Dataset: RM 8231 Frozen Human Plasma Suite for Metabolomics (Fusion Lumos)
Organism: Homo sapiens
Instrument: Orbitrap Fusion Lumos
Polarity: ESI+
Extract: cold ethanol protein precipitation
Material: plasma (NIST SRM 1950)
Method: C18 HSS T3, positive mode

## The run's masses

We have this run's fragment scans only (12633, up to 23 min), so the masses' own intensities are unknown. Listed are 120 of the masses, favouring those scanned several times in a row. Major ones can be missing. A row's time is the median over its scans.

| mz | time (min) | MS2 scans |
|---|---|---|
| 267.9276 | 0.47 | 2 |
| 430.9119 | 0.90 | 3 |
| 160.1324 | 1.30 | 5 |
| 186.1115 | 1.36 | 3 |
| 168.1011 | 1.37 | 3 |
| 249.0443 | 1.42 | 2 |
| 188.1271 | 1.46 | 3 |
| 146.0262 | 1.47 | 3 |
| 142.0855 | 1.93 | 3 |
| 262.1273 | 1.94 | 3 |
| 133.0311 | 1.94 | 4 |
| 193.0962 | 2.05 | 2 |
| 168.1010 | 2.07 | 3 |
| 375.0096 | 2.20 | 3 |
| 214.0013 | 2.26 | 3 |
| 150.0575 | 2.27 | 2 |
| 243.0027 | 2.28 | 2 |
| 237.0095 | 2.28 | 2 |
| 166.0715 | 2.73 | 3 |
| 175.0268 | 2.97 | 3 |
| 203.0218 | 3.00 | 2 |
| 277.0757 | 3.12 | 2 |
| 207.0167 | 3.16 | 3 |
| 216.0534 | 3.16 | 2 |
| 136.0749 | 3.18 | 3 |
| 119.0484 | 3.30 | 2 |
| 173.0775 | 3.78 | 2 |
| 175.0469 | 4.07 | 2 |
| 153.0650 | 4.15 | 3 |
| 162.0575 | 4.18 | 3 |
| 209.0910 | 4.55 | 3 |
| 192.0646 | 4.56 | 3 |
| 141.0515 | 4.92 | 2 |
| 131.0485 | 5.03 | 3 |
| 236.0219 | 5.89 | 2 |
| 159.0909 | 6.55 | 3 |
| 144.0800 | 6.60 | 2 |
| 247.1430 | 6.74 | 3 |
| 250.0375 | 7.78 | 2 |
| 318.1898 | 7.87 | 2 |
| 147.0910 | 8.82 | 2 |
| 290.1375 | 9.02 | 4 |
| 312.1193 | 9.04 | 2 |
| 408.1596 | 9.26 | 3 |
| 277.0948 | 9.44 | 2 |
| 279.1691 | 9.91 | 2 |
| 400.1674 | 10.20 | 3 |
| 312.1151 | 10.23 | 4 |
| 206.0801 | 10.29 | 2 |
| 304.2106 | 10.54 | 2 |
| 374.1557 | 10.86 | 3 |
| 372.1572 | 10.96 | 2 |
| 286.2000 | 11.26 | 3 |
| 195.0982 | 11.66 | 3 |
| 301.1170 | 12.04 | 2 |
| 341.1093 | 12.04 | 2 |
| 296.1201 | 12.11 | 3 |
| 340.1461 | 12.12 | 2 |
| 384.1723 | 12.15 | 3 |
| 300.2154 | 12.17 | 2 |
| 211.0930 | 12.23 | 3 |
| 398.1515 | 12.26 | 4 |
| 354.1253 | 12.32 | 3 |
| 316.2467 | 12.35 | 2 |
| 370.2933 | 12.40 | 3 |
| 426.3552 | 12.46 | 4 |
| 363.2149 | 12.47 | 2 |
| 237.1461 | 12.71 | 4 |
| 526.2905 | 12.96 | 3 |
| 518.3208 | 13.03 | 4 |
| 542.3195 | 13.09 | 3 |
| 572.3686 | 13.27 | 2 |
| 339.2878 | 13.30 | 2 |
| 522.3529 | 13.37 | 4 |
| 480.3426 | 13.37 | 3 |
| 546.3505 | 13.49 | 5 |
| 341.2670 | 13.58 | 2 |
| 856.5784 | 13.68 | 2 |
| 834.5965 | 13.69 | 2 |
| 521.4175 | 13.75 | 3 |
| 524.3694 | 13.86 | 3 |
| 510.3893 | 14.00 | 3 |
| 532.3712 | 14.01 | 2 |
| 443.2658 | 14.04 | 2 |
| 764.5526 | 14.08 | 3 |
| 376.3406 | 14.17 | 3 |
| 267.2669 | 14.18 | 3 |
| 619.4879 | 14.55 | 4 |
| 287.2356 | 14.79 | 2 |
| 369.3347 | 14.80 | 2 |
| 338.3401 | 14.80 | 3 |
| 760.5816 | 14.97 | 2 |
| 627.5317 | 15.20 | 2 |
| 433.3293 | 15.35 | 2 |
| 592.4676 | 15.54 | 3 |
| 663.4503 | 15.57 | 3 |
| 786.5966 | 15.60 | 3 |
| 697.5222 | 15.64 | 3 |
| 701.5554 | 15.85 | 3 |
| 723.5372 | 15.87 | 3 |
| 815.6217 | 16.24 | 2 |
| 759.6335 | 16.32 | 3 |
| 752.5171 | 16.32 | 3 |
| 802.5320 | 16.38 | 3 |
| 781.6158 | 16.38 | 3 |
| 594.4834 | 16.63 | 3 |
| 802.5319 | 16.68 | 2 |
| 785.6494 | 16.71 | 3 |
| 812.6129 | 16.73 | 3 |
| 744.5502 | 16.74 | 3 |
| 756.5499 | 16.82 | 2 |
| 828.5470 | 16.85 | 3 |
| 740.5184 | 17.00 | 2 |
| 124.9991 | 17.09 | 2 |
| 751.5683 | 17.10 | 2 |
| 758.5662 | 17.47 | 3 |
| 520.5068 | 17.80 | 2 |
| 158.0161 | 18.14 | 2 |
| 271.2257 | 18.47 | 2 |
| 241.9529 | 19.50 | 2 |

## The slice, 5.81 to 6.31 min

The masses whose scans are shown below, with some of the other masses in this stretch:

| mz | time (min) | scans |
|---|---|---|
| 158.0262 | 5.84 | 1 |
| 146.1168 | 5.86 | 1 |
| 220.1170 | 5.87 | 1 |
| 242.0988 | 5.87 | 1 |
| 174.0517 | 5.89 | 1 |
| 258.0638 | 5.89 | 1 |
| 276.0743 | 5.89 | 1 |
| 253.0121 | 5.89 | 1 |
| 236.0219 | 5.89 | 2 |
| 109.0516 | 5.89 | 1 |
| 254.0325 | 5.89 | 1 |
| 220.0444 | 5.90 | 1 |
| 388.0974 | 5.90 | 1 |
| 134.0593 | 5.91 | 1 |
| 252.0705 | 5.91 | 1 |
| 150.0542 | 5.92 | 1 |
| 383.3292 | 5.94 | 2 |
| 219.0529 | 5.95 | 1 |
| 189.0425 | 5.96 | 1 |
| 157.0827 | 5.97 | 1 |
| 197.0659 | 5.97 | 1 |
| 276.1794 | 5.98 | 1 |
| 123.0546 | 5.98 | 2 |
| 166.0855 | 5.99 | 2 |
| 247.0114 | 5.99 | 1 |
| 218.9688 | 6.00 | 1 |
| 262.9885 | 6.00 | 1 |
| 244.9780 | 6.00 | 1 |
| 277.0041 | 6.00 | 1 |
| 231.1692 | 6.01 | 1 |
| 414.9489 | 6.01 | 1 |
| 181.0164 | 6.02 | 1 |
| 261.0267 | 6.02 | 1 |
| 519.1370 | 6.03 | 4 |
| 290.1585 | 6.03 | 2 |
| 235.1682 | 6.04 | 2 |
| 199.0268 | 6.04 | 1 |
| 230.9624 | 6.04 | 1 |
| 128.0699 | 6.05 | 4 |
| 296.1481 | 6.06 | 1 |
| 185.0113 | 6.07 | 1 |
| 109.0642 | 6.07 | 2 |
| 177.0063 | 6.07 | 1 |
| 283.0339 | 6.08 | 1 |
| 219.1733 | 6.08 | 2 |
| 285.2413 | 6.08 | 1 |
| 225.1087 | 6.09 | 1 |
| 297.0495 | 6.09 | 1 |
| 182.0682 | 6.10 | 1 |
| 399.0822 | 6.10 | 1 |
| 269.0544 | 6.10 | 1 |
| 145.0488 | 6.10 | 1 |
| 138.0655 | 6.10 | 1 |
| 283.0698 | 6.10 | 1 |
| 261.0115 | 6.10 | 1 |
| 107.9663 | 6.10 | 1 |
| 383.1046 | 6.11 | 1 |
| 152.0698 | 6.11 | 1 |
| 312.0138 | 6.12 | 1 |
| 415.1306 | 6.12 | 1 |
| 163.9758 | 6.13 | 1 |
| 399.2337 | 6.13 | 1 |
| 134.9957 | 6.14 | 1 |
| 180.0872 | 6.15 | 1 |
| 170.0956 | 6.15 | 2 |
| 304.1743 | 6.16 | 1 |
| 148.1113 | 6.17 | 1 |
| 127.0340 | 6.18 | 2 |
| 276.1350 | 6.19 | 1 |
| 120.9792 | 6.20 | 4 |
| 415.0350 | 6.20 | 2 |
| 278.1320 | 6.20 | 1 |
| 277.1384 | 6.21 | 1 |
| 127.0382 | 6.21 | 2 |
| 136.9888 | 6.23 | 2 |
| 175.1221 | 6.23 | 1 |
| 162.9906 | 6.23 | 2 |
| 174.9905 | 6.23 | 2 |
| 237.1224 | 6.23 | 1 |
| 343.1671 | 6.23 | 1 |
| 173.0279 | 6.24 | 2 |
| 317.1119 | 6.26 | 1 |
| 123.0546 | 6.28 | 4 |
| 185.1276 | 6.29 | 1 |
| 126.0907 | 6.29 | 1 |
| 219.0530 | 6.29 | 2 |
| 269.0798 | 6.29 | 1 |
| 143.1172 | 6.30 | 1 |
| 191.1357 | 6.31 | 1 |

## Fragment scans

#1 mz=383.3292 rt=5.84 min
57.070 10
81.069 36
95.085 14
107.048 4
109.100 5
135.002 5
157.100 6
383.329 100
The ion is C27H43O+. Confidence 1.00.
Annotated peaks:
- 383.329: C27H43O+ precursor
- 157.100: C12H13+
- 109.100: C8H13+
- 107.048: C7H7O+
- 95.085: C7H11+
- 81.069: C6H9+
- 57.070: C4H9+

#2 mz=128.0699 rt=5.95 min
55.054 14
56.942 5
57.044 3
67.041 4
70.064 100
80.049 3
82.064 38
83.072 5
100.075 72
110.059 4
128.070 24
The ion is C6H10NO2+. Confidence 0.99.
Annotated peaks:
- 128.070: C6H10NO2+ precursor
- 100.075: C5H10NO+ loss of CO
- 82.064: C5H8N+ loss of CH2O2
- 70.064: C4H8N+ loss of C2H2O2
- 55.054: C4H7+ loss of C2H3NO2

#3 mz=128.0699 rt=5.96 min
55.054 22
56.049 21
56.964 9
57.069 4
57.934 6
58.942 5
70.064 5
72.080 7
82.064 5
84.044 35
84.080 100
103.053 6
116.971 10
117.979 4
The ion is C6H10NO2+. Confidence 0.99.
Annotated peaks:
- 84.080: C5H10N+ loss of CO2
- 84.044: C4H6NO+ loss of C2H4O
- 82.064: C5H8N+ loss of CH2O2
- 72.080: C4H10N+ loss of C2O2
- 70.064: C4H8N+ loss of C2H2O2
- 57.069: C4H9+ loss of C2HNO2
- 56.049: C3H6N+ loss of C3H4O2
- 55.054: C4H7+ loss of C2H3NO2

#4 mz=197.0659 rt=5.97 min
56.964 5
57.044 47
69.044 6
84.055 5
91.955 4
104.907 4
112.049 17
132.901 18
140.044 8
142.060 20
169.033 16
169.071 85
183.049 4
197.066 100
[M+H]+ of C7H8N4O3. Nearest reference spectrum 1,3-dimethyluric acid, Cn1c(=O)c2[nH]c(=O)[nH]c2n(C)c1=O; the fit is partial, so an isomer is as likely.
Annotated peaks:
- 197.066: C7H9N4O3+ precursor
- 169.071: C6H9N4O2+ loss of CO
- 142.060: C5H8N3O2+ loss of C2HNO
- 140.044: C5H6N3O2+ loss of C2H3NO
- 112.049: C4H6N3O+ loss of C3H3NO2
- 69.044: C3H5N2+
- 57.044: C2H5N2+

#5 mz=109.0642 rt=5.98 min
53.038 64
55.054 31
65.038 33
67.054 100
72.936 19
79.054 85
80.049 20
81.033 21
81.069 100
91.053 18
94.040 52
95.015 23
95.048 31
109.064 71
C7H9O+; most likely C7H8O as [M+H]+. No structure assigned. Confidence 0.95.
Annotated peaks:
- 109.064: C7H9O+ precursor
- 95.048: C6H7O+ loss of CH2
- 94.040: C6H6O+•
- 91.053: C7H7+ loss of H2O
- 81.069: C6H9+ loss of CO
- 81.033: C5H5O+ loss of C2H4
- 79.054: C6H7+ loss of CH2O
- 67.054: C5H7+ loss of C2H2O
- 65.038: C5H5+ loss of C2H4O
- 55.054: C4H7+ loss of C3H2O
- 53.038: C4H5+ loss of C3H4O

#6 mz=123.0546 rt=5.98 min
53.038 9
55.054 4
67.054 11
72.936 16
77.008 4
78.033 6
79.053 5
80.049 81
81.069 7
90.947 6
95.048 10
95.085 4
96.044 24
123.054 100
[M+H]+ of C6H6N2O. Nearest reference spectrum Nicotinamide, c1(C(N)=O)cccnc1; the fit is partial, so an isomer is as likely. Alternative with the same formula: Isonicotinamide (NC(=O)c1ccncc1).
Annotated peaks:
- 123.054: C6H7N2O+ precursor
- 96.044: C5H6NO+ loss of HCN
- 80.049: C5H6N+ loss of HNCO
- 78.033: C5H4N+ loss of CH3NO
- 53.038: C4H5+ loss of C2H2N2O

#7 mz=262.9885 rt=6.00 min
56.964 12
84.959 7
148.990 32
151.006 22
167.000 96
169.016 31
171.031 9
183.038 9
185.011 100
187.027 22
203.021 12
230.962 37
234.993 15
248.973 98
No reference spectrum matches. Ranked ion formulas (unconfirmed): C5H13O6P2S+, score 0.48. Losses from the precursor: CO to 234.993, CH4O to 230.962.

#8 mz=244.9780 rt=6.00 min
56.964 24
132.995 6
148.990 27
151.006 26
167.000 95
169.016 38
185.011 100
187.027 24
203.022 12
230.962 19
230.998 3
Probably not a sample metabolite as such: calcium adduct ion, CaC7H9O5S+. Confidence 0.64.

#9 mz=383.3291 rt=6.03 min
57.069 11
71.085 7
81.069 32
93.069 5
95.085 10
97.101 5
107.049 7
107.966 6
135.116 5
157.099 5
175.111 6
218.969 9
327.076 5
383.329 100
The ion is C27H43O+. Confidence 0.91.
Annotated peaks:
- 383.329: C27H43O+ precursor
- 175.111: C12H15O+
- 135.116: C10H15+
- 107.049: C7H7O+
- 97.101: C7H13+
- 95.085: C7H11+
- 93.069: C7H9+
- 81.069: C6H9+
- 71.085: C5H11+
- 57.069: C4H9+
Structure candidates for C27H42O [M+H]+, most likely first:
- 3,5-cholestadien-7-one, CC(C)CCCC(C)C1CCC2C3C(=O)C=C4C=CCCC4(C)C3CCC12C 19%
- CC(C)CCCC(C)C1CCC2C3C(C=O)=C4C=CCCC4(C)C3CCC12C 9%
- CC(C)CCCC(C)C1CCC2C3CC=C4C(=O)C=CCC4(C)C3CCC12C 5%
- CC(C)CCCC(C)C1CCC2C3=CC=C4C=C(O)CCC4(C)C3CCC21C 4%
- not listed 63%

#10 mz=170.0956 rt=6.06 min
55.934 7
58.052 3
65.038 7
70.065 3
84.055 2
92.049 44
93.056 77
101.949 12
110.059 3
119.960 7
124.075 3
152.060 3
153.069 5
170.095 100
The ion is C12H12N+. Confidence 1.00. Likely class: Benzene and substituted derivatives.
Annotated peaks:
- 170.095: C12H12N+ precursor
- 153.069: C12H9+ loss of NH3
- 93.056: C6H7N+•
- 92.049: C6H6N+ loss of C6H6
- 65.038: C5H5+

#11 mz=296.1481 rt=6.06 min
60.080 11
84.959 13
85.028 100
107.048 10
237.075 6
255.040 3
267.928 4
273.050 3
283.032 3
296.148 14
The ion is C15H22NO5+. Confidence 1.00. Likely class: Fatty Acyls.
Annotated peaks:
- 296.148: C15H22NO5+ precursor
- 237.075: C12H13O5+ loss of C3H9N
- 107.048: C7H7O+
- 85.028: C4H5O2+
- 60.080: C3H10N+
Structure candidates for C15H21NO5 [M+H]+, most likely first:
- 4-hydroxyphenylacetoylcarnitine, C[N+](C)(C)CC(CC(=O)[O-])OC(=O)Cc1ccc(O)cc1 28%
- C[N+](C)(C)CC(CC(=O)[O-])OC(=O)Cc1cccc(O)c1 (in silico) 3%
- not listed 69%

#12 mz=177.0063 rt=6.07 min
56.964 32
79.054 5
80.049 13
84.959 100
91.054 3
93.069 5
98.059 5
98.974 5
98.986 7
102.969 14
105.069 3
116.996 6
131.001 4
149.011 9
Probably not a sample metabolite as such: calcium adduct ion, CaC4H9O5+. Confidence 0.90.

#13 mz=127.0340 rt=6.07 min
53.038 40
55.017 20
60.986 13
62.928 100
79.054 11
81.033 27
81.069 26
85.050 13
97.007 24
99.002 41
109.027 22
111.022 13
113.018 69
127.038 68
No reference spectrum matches. No formula scored well. Losses from the precursor: C2H4 to 99.002. Fragments with one fitting formula: 53.038 C4H5+.

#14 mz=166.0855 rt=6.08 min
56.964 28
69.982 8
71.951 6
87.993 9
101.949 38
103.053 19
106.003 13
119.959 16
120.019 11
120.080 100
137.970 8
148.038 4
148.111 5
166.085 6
Tentatively Phenylalanine, NC(Cc1ccccc1)C(=O)O (C9H11NO2, [M+H]+). Confidence 0.58.
Annotated peaks:
- 166.085: C9H12NO2+ precursor
- 120.080: C8H10N+ loss of CH2O2
- 120.019: C7H4O2+•
- 103.053: C8H7+ loss of CH5NO2
Structure candidates for C9H11NO2 [M+H]+, most likely first:
- Phenylalanine, NC(Cc1ccccc1)C(=O)O 58%
- not listed 42%

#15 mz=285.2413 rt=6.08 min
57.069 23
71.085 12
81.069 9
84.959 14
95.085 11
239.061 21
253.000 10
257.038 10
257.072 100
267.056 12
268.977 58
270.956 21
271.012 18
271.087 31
The ion is C17H33O3+. A better scan would help confirm this. Much of the strong signal is not assigned to this ion.

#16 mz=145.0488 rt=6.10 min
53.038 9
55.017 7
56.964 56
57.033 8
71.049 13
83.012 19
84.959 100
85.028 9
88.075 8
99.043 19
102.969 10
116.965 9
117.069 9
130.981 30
The ion is C6H9O4+. Much of the strong signal is not assigned to this ion.

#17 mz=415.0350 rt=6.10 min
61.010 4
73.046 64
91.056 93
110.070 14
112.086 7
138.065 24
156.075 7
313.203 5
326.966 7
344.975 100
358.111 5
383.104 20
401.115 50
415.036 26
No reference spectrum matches. No formula scored well. Fragments with one fitting formula: 156.075 C6H10N3O2+, 138.065 C6H8N3O+, 112.086 C5H10N3+, 110.070 C5H8N3+.

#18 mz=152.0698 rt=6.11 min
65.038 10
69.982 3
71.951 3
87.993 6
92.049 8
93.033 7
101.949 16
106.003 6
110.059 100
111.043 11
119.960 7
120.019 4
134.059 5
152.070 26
C8H10NO2+; most likely C8H9NO2 as [M+H]+. No structure assigned. Confidence 0.72.
Annotated peaks:
- 152.070: C8H10NO2+ precursor
- 134.059: C8H8NO+ loss of H2O
- 111.043: C6H7O2+ loss of C2H3N
- 110.059: C6H8NO+ loss of C2H2O
- 93.033: C6H5O+ loss of C2H5NO
- 92.049: C6H6N+ loss of C2H4O2
- 65.038: C5H5+ loss of C3H5NO2
Structure candidates for C8H9NO2 [M+H]+, most likely first:
- Acetaminophen, CC(=O)Nc1ccc(O)cc1 35%
- not listed 65%

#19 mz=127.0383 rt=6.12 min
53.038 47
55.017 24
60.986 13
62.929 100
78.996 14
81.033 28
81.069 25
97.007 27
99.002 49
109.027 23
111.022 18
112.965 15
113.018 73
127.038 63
Tentative composition C6H7O3+. Much of the strong signal is not assigned to this ion.

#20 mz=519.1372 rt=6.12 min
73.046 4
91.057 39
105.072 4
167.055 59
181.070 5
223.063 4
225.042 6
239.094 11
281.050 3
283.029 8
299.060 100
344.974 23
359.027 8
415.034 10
Reads as siloxane background ion. Confidence 0.95.

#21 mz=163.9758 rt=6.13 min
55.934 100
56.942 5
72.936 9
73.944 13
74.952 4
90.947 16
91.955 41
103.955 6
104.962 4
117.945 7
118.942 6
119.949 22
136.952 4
Reads as inorganic or metal-containing ion. Confidence 0.80.

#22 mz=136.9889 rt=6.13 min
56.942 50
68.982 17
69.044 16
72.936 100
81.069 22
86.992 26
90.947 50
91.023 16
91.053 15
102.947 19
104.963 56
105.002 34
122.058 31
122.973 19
Probably not a sample metabolite as such: iron adduct ion, FeC2H9O3+. Confidence 0.97.

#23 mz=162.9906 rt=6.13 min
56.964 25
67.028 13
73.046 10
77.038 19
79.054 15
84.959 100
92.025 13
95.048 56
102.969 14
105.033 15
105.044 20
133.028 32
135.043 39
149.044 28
Probably not a sample metabolite as such: calcium adduct ion, CaC3H7O5+. Confidence 0.51.

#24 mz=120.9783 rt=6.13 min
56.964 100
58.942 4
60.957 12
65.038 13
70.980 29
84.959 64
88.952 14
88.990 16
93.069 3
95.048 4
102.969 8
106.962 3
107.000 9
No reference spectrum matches. No formula scored well. Losses from the precursor: CH4O to 88.952, C2H4O2 to 60.957.

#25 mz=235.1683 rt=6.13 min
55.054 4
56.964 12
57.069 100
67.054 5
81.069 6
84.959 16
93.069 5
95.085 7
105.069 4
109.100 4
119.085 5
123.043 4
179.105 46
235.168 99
[M+H]+ of C15H22O2; a weak lead is 3,5-Ditert-butyl-4-hydroxybenzaldehyde, CC(C)(C)c1cc(C=O)cc(C(C)(C)C)c1O or something close to it. Confidence 0.53.
Annotated peaks:
- 235.168: C15H23O2+ precursor
- 179.105: C11H15O2+ loss of C4H8
- 123.043: C7H7O2+
- 119.085: C9H11+
- 109.100: C8H13+
- 105.069: C8H9+
- 95.085: C7H11+
- 93.069: C7H9+
- 81.069: C6H9+
- 67.054: C5H7+
- 57.069: C4H9+
- 55.054: C4H7+
Structure candidates for C15H22O2 [M+H]+, most likely first:
- 3,5-Ditert-butyl-4-hydroxybenzaldehyde, CC(C)(C)c1cc(C=O)cc(C(C)(C)C)c1O 36%
- 3,5-Di-tert-butylsalicylaldehyde, CC(C)(C)c1cc(C=O)c(O)c(C(C)(C)C)c1 12%
- not listed 52%

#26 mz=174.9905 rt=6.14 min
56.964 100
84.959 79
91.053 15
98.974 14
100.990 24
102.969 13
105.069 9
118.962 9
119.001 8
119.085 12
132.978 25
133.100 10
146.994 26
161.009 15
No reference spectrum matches. No formula scored well. Losses from the precursor: C2H2O3 to 100.990.

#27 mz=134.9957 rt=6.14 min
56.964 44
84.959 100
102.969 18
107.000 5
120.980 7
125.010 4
Probably not a sample metabolite as such: calcium adduct ion, CaC2H7O4+. Confidence 0.78.

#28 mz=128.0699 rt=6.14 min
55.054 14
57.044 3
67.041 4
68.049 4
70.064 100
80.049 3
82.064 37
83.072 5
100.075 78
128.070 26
The ion is C6H10NO2+. Confidence 0.99.
Annotated peaks:
- 128.070: C6H10NO2+ precursor
- 100.075: C5H10NO+ loss of CO
- 82.064: C5H8N+ loss of CH2O2
- 70.064: C4H8N+ loss of C2H2O2
- 55.054: C4H7+ loss of C2H3NO2

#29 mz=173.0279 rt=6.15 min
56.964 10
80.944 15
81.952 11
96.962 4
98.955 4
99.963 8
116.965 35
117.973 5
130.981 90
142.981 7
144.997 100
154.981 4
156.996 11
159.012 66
Reads as inorganic or metal-containing ion. Confidence 0.80.

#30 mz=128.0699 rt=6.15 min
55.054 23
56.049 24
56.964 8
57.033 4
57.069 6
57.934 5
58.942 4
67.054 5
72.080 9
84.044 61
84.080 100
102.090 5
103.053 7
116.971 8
The ion is C6H10NO2+. Confidence 0.99.
Annotated peaks:
- 84.080: C5H10N+ loss of CO2
- 84.044: C4H6NO+ loss of C2H4O
- 72.080: C4H10N+ loss of C2O2
- 67.054: C5H7+ loss of CH3NO2
- 57.069: C4H9+ loss of C2HNO2
- 57.033: C3H5O+ loss of C3H5NO
- 56.049: C3H6N+ loss of C3H4O2
- 55.054: C4H7+ loss of C2H3NO2

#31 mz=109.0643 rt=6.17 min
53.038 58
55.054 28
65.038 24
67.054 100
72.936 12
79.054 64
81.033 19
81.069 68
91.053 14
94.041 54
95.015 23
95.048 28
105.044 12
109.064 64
The ion is C7H9O+. Confidence 1.00.
Annotated peaks:
- 109.064: C7H9O+ precursor
- 95.048: C6H7O+ loss of CH2
- 94.041: C6H6O+•
- 91.053: C7H7+ loss of H2O
- 81.069: C6H9+ loss of CO
- 81.033: C5H5O+ loss of C2H4
- 79.054: C6H7+ loss of CH2O
- 67.054: C5H7+ loss of C2H2O
- 65.038: C5H5+ loss of C2H4O
- 55.054: C4H7+ loss of C3H2O
- 53.038: C4H5+ loss of C3H4O

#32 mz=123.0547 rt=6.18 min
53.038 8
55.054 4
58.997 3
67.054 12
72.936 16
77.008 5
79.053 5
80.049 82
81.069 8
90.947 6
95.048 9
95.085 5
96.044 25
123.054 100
Tentative: Nicotinamide (C6H6N2O, [M+H]+), NC(=O)c1cccnc1, or a close isomer. The isomer Isonicotinamide (NC(=O)c1ccncc1) fits about as well.
Annotated peaks:
- 123.054: C6H7N2O+ precursor
- 96.044: C5H6NO+ loss of HCN
- 80.049: C5H6N+ loss of HNCO
- 53.038: C4H5+ loss of C2H2N2O

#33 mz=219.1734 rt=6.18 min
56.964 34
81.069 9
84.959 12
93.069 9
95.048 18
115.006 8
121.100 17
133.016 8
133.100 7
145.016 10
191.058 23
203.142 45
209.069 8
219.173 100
The ion is C15H23O+. Confidence 0.93.
Annotated peaks:
- 219.173: C15H23O+ precursor
- 203.142: C14H19O+ loss of CH4
- 133.100: C10H13+ loss of C5H10O
- 121.100: C9H13+ loss of C6H10O
- 95.048: C6H7O+
- 93.069: C7H9+
- 81.069: C6H9+
Structure candidates for C15H24O2 [M+H-H2O]+, most likely first:
- 3,5-Di-tert-butyl-4-hydroxybenzyl alcohol, CC(C)(C)c1cc(CO)cc(C(C)(C)C)c1O 15%
- not listed 85%

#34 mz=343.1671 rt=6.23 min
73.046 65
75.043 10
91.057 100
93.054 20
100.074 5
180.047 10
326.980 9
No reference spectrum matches. No formula scored well. Fragments with one fitting formula: 93.054 C3H9O3+, 75.043 C3H7O2+.

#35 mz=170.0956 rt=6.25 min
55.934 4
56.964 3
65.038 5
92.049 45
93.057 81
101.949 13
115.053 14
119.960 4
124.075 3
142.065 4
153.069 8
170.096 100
The ion is C12H12N+. Confidence 1.00.
Annotated peaks:
- 170.096: C12H12N+ precursor
- 153.069: C12H9+ loss of NH3
- 142.065: C10H8N+ loss of C2H4
- 115.053: C9H7+ loss of C3H5N
- 93.057: C6H7N+•
- 92.049: C6H6N+ loss of C6H6
- 65.038: C5H5+

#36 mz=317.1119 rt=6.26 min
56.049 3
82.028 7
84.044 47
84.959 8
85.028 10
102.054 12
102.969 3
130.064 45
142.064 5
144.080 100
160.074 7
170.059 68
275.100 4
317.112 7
The ion is C16H17N2O5+. Confidence 0.99. Likely class: Carboxylic acids and derivatives.
Annotated peaks:
- 317.112: C16H17N2O5+ precursor
- 170.059: C11H8NO+
- 160.074: C10H10NO+
- 144.080: C10H10N+
- 142.064: C10H8N+
- 130.064: C9H8N+
- 102.054: C4H8NO2+
- 85.028: C4H5O2+
- 84.044: C4H6NO+
- 82.028: C4H4NO+
Structure candidates for C16H18N2O6 [M+H-H2O]+, most likely first:
- O=C(O)CCC(NC(=O)C(O)Cc1c[nH]c2ccccc12)C(=O)O (in silico) 16%
- O=C(O)CCC(NC(Cc1c[nH]c2ccccc12)C(=O)O)C(=O)O 3%
- not listed 81%

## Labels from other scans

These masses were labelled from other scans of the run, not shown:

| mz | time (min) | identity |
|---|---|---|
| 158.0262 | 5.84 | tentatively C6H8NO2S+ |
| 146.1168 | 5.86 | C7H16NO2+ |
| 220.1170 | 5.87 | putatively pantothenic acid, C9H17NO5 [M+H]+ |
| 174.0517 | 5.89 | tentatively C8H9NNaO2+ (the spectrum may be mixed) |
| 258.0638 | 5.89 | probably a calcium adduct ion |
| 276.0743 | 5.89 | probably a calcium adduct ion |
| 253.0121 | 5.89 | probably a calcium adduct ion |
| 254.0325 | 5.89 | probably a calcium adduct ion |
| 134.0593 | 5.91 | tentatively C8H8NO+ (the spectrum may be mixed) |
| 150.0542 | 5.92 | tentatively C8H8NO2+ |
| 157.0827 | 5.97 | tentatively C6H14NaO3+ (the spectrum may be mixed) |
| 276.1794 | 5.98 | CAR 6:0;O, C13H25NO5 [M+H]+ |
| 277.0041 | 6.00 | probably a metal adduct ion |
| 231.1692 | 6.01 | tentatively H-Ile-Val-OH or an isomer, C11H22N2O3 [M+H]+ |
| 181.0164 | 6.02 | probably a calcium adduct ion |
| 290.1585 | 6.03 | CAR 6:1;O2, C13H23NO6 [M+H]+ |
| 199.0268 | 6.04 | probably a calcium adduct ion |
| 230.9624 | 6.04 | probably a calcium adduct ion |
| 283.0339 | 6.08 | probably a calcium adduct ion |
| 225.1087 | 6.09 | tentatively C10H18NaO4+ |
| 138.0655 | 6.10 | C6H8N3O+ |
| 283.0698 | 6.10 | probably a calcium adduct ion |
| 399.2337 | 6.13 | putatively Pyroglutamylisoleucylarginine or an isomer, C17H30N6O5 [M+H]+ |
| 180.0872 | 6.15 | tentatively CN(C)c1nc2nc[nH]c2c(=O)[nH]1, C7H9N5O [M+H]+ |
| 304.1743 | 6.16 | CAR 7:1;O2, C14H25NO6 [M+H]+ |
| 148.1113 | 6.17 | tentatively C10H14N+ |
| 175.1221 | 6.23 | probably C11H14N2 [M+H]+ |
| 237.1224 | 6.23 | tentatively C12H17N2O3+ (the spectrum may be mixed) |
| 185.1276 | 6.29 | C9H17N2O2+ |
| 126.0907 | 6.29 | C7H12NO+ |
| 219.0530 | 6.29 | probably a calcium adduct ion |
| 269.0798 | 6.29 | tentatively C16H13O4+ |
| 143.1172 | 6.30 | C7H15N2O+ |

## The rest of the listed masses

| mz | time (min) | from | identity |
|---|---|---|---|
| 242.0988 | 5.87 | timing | probably [M+Na]+ of the molecule that gives 220.1170 (putatively pantothenic acid) |
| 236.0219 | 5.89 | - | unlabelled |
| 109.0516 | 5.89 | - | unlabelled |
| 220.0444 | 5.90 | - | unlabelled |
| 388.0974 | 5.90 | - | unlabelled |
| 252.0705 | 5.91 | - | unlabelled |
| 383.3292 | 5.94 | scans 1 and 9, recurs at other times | C27H43O+ (perhaps background, or a peak's tail) |
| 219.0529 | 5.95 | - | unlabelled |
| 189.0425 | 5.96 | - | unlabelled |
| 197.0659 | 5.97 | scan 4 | tentatively 1,3-dimethyluric acid or an isomer, C7H8N4O3 [M+H]+ |
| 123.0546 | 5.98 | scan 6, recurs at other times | tentatively Nicotinamide or an isomer, C6H6N2O [M+H]+ (perhaps background, or a peak's tail) |
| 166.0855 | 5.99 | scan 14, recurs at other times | tentatively Phenylalanine, C9H11NO2 [M+H]+ (perhaps background, or a peak's tail) |
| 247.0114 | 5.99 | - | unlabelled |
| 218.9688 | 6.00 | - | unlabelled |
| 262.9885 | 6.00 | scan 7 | unlabelled |
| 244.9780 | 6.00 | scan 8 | probably a calcium adduct ion |
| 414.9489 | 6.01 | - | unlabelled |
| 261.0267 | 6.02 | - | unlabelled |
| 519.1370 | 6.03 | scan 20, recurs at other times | probably a siloxane background ion (perhaps background, or a peak's tail) |
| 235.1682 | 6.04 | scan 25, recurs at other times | tentatively 3,5-Ditert-butyl-4-hydroxybenzaldehyde or an isomer, C15H22O2 [M+H]+, usually a lab contaminant (perhaps background, or a peak's tail) |
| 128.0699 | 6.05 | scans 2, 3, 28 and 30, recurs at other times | C6H10NO2+ (perhaps background, or a peak's tail) |
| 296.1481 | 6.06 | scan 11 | C15H22NO5+ |
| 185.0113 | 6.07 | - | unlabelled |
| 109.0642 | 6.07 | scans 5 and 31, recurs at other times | probably C7H8O [M+H]+ (perhaps background, or a peak's tail) |
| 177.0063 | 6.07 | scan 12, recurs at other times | probably a calcium adduct ion (perhaps background, or a peak's tail) |
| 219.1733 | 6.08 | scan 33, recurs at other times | C15H23O+ (perhaps background, or a peak's tail) |
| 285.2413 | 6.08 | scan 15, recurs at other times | probably C17H33O3+ (the spectrum may be mixed) (perhaps background, or a peak's tail) |
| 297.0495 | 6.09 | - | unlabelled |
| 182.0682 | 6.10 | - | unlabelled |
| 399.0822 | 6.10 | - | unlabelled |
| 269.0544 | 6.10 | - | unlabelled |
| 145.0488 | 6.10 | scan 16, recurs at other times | probably C6H9O4+ (the spectrum may be mixed) (perhaps background, or a peak's tail) |
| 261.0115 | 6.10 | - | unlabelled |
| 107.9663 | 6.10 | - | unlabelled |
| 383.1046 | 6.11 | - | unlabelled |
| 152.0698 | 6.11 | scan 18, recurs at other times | probably C8H9NO2 [M+H]+ (perhaps background, or a peak's tail) |
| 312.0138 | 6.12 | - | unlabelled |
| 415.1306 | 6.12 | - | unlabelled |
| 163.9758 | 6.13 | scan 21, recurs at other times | probably an inorganic or metal-containing ion (perhaps background, or a peak's tail) |
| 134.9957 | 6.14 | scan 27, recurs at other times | probably a calcium adduct ion (perhaps background, or a peak's tail) |
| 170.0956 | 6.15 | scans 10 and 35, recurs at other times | C12H12N+ (perhaps background, or a peak's tail) |
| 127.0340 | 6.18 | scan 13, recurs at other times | unlabelled (perhaps background, or a peak's tail) |
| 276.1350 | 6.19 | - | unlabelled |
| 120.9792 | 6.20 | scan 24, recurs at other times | unlabelled (perhaps background, or a peak's tail) |
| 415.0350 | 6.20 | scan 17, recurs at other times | unlabelled (perhaps background, or a peak's tail) |
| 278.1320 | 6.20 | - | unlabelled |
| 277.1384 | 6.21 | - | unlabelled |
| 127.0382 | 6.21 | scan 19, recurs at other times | tentatively C6H7O3+ (the spectrum may be mixed) (perhaps background, or a peak's tail) |
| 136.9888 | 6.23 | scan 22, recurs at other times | probably an iron adduct ion (perhaps background, or a peak's tail) |
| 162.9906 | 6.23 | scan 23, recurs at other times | probably a calcium adduct ion (perhaps background, or a peak's tail) |
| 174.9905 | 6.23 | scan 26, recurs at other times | unlabelled (perhaps background, or a peak's tail) |
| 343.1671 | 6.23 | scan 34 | unlabelled |
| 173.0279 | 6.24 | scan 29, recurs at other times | probably an inorganic or metal-containing ion (perhaps background, or a peak's tail) |
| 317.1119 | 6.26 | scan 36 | C16H17N2O5+ |
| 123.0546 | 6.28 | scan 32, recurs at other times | tentatively Nicotinamide or an isomer, C6H6N2O [M+H]+ (perhaps background, or a peak's tail) |
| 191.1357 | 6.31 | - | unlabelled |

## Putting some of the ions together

- At 5.87 min, 2 masses probably come from one molecule, putatively pantothenic acid (C9H17NO5): 220.1170 [M+H]+ and 242.0988 [M+Na]+.